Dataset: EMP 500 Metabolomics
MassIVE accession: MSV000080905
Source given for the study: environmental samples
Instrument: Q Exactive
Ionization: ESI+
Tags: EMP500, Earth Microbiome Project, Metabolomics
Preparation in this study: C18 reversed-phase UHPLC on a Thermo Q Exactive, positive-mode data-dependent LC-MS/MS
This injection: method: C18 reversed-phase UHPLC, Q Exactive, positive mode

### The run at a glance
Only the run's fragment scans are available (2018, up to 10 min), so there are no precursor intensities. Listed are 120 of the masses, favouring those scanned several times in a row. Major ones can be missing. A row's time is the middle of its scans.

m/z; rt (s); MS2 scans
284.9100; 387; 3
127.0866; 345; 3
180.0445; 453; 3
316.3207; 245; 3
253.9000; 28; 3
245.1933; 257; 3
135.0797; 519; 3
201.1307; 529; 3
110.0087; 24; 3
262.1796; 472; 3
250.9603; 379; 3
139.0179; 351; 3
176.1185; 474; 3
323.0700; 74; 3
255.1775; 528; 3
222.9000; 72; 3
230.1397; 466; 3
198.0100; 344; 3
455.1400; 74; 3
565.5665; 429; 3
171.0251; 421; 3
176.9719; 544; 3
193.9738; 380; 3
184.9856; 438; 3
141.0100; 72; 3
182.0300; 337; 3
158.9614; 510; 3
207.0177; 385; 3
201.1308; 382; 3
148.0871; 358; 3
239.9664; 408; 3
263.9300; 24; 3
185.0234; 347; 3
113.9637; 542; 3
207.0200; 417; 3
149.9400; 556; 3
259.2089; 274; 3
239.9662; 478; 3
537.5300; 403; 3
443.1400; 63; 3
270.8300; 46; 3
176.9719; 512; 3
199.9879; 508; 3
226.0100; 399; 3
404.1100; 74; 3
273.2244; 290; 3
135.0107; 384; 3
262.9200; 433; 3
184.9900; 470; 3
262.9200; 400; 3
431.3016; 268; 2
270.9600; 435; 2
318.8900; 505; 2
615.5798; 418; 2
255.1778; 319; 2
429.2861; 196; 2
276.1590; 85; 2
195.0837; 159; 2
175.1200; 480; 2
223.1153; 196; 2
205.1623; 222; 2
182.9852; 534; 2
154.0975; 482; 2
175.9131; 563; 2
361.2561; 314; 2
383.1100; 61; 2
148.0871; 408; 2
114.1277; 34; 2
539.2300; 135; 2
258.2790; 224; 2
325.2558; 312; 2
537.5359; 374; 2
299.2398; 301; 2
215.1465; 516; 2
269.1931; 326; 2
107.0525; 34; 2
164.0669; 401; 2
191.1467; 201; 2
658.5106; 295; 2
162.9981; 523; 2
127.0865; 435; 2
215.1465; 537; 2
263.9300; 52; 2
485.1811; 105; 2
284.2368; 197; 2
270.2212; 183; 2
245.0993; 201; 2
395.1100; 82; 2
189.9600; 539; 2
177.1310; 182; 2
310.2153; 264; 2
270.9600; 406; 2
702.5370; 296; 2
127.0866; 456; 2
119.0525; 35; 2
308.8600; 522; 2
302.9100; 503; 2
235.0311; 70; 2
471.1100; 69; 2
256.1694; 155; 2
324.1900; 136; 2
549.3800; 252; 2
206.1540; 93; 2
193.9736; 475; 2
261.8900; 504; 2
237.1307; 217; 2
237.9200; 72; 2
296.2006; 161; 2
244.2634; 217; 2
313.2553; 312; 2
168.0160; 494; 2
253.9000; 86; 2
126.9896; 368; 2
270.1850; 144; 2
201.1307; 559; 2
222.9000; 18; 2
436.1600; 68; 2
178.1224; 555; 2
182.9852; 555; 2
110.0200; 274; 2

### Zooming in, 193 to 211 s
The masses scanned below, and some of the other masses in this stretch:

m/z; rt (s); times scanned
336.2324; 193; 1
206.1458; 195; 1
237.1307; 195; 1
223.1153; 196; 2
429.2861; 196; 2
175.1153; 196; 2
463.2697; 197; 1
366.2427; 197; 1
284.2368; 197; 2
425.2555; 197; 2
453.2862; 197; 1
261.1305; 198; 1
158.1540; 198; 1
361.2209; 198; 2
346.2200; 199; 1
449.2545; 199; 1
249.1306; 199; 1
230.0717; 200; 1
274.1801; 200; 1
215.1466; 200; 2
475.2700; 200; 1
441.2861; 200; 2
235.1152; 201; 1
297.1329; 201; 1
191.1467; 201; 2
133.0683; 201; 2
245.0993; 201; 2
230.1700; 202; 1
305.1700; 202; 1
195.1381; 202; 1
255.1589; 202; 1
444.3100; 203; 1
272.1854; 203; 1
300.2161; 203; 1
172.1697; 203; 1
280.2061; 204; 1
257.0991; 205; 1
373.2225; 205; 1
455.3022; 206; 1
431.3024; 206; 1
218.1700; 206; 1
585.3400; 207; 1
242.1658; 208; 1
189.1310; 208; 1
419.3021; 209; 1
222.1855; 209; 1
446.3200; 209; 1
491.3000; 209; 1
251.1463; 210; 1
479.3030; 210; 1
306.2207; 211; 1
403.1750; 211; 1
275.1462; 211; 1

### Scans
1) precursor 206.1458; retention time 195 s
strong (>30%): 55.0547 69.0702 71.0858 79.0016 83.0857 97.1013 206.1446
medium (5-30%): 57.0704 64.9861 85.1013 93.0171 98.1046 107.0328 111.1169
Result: No formula scored well. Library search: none.

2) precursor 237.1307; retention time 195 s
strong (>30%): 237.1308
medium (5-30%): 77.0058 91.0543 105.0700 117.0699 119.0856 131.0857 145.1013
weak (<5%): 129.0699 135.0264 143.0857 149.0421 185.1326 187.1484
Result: Ion formula C14H21OS+; adduct and structure open.

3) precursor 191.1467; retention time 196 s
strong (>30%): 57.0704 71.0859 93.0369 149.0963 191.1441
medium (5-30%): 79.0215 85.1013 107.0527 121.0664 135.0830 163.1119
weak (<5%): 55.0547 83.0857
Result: Neutral losses: C4H8 to 135.0830. By mass alone: 85.1013 C6H13+, 71.0859 C5H11+, 57.0704 C4H9+. No formula scored well. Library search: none.

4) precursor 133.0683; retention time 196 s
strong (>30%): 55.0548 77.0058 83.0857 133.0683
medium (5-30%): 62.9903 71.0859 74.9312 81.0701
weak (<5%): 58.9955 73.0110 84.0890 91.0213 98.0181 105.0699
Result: Neutral losses: C4H8 to 77.0058. Best ion formula, uncertain: C6H13OS+.
Chance of each structure for C6H12OS [M+H]+: 1-sulfinylhexane, CCCCCC=S=O (0.17); 3-methyl-1-sulfinylpentane, CCC(C)CC=S=O (0.04); other (0.79)

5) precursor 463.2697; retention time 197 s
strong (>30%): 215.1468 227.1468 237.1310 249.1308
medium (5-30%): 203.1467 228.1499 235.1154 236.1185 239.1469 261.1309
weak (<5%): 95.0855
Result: No formula scored well. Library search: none.

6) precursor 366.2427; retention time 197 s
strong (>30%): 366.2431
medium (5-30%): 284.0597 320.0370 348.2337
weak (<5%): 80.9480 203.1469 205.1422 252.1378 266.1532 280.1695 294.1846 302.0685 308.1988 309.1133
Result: Assigned product ions: 294.1846 C20H24NO+, 280.1695 C19H22NO+. Ion formula C24H32NO2+; adduct and structure open.

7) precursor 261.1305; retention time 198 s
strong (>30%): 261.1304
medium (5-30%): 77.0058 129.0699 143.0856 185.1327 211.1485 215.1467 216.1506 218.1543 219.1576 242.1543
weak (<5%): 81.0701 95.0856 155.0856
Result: Ion formula C10H22NaO6+; adduct and structure open. This ion alone may not settle the call.

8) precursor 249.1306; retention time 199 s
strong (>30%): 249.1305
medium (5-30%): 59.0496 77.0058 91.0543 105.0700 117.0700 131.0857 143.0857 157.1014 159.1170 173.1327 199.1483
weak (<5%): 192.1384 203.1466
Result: Tentative formulas, best first: C15H21OS+ 0.72. Assuming C15H21OS+: assigned ions: 199.1483 C15H19+, 159.1170 C12H15+, 157.1014 C12H13+, 143.0857 C11H11+. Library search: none.

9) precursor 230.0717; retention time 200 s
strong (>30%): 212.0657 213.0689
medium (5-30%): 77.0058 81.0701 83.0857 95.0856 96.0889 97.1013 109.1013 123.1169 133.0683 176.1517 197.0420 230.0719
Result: No formula scored well. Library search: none.

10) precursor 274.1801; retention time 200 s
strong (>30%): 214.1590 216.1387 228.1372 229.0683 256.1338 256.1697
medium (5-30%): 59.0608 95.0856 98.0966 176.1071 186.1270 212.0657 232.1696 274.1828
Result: Ion formula C17H24NO2+; adduct and structure open.
Chance of each structure for C17H23NO2 [M+H]+: CC1CCC2C(C1)Nc1c(C(=O)O)cccc1C2(C)C (0.18); CC12CC=C3C4=C(CCC3C1CCC2O)NCCC4=O (0.04); other (0.78)

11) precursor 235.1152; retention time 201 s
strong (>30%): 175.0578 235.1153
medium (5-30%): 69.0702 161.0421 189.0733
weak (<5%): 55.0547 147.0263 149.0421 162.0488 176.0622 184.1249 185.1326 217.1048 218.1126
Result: Ion formula C14H19OS+; adduct and structure open.

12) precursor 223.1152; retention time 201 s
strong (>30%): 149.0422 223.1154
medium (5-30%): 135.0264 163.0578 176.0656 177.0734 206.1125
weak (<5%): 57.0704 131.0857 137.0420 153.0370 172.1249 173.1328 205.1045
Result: Ion formula C13H19OS+; adduct and structure open.

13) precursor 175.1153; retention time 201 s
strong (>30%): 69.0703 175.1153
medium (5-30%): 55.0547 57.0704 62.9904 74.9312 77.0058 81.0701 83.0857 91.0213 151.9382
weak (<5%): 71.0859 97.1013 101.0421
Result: C9H19OS+; most likely C9H18OS as [M+H]+. No structure assigned.

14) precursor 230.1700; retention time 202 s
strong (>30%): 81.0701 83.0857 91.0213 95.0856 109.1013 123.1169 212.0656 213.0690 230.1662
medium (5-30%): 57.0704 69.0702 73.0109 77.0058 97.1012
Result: By mass alone: 123.1169 C9H15+, 109.1013 C8H13+, 95.0856 C7H11+, 83.0857 C6H11+, 81.0701 C6H9+. No formula scored well. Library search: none.

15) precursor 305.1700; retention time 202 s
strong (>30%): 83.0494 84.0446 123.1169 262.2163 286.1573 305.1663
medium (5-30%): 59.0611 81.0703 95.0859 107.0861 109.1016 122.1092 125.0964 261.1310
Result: By mass alone: 125.0964 C8H13O+, 123.1169 C9H15+, 84.0446 C4H6NO+, 83.0494 C5H7O+, 81.0703 C6H9+. Often a marker: 84.0446 (glutamate or glutamine fragment); isomers are possible. No formula scored well. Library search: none.

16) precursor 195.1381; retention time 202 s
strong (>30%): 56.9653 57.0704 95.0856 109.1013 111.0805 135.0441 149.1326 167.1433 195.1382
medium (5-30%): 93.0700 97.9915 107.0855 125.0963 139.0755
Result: Ion formula C12H19O2+; adduct and structure open.

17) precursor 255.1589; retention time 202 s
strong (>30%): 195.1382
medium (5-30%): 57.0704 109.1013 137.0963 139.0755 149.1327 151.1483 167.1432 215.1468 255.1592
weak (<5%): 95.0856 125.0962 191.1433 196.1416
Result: Fragments: 195.1382 C12H19O2+, 151.1483 C11H19+, 139.0755 C8H11O2+, 109.1013 C8H13+. Ion formula C14H23O4+; adduct and structure open.

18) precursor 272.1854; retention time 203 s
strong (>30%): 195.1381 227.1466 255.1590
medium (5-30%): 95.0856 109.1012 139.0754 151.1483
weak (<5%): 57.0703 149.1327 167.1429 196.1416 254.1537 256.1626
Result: Peaks explained: 255.1590 C14H23O4+, 195.1381 C12H19O2+, 151.1483 C11H19+, 139.0754 C8H11O2+, 109.1012 C8H13+, 95.0856 C7H11+. C14H26NO4+; most likely C14H22O4 as [M+NH4]+. No structure assigned.
Chance of each structure for C14H22O4 [M+NH4]+: CCC1(C(C)C)OC(=O)C(=C(C)OC(C)=O)C1C (0.16); CC(C)(C)CC(C)(C)C1=CC(=O)OC1CC(=O)O (0.06); CCC1(CC)OC(=O)C(=C(C)OC(C)=O)C1(C)C (0.05); other (0.73)

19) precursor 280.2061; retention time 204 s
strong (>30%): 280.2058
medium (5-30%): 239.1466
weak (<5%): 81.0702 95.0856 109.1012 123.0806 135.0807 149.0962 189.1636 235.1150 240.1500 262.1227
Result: Best ion formula, uncertain: C20H26N+. This ion alone may not settle the call.

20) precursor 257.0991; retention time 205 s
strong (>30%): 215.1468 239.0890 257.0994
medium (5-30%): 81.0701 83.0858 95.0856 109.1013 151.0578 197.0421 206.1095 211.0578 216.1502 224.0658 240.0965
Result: Neutral losses: H2O to 239.0890, C2H6O to 211.0578. By mass alone: 95.0856 C7H11+, 83.0858 C6H11+, 81.0701 C6H9+. No formula scored well. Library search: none.

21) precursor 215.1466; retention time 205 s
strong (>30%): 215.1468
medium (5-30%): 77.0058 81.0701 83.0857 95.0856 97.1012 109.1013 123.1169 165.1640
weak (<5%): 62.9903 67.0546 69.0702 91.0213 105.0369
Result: C12H23OS+; most likely C12H22OS as [M+H]+. No structure assigned.

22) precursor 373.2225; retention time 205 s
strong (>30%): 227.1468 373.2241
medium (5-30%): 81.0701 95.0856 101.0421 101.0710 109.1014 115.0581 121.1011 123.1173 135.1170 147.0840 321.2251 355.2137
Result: Best ion formula, uncertain: C19H33O7+. This ion alone may not settle the call.

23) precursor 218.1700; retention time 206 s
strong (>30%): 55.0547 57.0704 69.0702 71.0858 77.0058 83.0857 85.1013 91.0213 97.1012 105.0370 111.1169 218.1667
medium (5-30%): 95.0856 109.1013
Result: By mass alone: 97.1012 C7H13+, 83.0857 C6H11+, 71.0858 C5H11+, 69.0702 C5H9+, 57.0704 C4H9+. No formula scored well. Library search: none.

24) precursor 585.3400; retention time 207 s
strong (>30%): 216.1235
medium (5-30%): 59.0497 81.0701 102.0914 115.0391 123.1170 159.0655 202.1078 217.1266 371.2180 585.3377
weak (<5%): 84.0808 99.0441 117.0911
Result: Best ion formula, uncertain: C29H49N2O10+.

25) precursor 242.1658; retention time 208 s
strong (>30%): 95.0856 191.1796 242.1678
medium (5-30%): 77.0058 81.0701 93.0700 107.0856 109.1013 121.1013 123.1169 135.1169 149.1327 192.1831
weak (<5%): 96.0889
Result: By mass alone: 135.1169 C10H15+, 121.1013 C9H13+, 109.1013 C8H13+, 95.0856 C7H11+, 81.0701 C6H9+. No formula scored well. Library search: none.

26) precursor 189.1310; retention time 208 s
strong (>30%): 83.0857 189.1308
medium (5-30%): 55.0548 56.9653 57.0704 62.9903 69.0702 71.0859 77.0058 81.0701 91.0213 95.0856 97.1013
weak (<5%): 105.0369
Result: Assigned product ions: 83.0857 C6H11+, 77.0058 C2H5OS+, 69.0702 C5H9+. C10H21OS+; most likely C10H20OS as [M+H]+. No structure assigned.

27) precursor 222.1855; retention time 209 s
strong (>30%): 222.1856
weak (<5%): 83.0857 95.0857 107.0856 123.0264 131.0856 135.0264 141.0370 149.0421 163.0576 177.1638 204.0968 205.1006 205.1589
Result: Neutral losses: NH3 to 205.1589, CH3NO to 177.1638. Ion formula C14H24NO+; adduct and structure open. This scan alone may not settle the call.

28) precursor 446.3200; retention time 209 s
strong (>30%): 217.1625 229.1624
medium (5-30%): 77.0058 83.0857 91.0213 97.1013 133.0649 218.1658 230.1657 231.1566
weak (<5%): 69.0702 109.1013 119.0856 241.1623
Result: By mass alone: 97.1013 C7H13+, 83.0857 C6H11+. Tentative formulas, best first: C26H44N3OS+ 0.25. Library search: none.

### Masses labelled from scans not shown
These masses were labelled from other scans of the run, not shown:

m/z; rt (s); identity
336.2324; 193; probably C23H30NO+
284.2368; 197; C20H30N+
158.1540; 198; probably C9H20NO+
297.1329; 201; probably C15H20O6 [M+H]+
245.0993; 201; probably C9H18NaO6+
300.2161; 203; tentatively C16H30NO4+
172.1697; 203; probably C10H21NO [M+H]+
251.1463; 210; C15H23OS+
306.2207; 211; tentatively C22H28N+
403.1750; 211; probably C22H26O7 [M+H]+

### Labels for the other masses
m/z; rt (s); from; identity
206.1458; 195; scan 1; not assigned
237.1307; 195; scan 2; C14H21OS+
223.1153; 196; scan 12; C13H19OS+
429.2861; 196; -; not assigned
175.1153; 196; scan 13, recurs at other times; probably C9H18OS [M+H]+ (perhaps background, or a peak's tail)
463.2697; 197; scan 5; not assigned
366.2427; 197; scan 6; probably C24H32NO2+
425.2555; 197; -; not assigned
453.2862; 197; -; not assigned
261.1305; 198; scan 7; probably C10H22NaO6+
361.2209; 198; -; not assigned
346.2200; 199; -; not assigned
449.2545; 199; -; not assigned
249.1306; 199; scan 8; not assigned
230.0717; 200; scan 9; not assigned
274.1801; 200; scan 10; C17H24NO2+
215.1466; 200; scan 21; probably C12H22OS [M+H]+
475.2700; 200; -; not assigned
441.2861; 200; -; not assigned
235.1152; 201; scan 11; C14H19OS+
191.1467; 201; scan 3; not assigned
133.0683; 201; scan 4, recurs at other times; tentatively C6H13OS+ (perhaps background, or a peak's tail)
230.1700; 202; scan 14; not assigned
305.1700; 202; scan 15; not assigned
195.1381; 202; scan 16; C12H19O2+
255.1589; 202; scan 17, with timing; probably [M+H]+ of the molecule that gives 272.1854 (C14H22O4)
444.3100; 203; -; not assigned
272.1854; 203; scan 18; probably C14H22O4 [M+NH4]+
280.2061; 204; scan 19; tentatively C20H26N+
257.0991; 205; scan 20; not assigned
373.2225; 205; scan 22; tentatively C19H33O7+
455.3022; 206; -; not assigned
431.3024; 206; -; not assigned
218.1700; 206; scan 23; not assigned
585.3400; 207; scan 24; tentatively C29H49N2O10+
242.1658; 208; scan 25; not assigned
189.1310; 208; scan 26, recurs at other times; probably C10H20OS [M+H]+ (perhaps background, or a peak's tail)
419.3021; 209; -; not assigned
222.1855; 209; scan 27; probably C14H24NO+
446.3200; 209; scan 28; not assigned
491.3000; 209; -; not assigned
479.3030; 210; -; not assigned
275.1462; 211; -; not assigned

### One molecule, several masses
- At 203 s, 2 masses probably come from one molecule, C14H22O4: 272.1854 [M+NH4]+ and 255.1589 [M+H]+.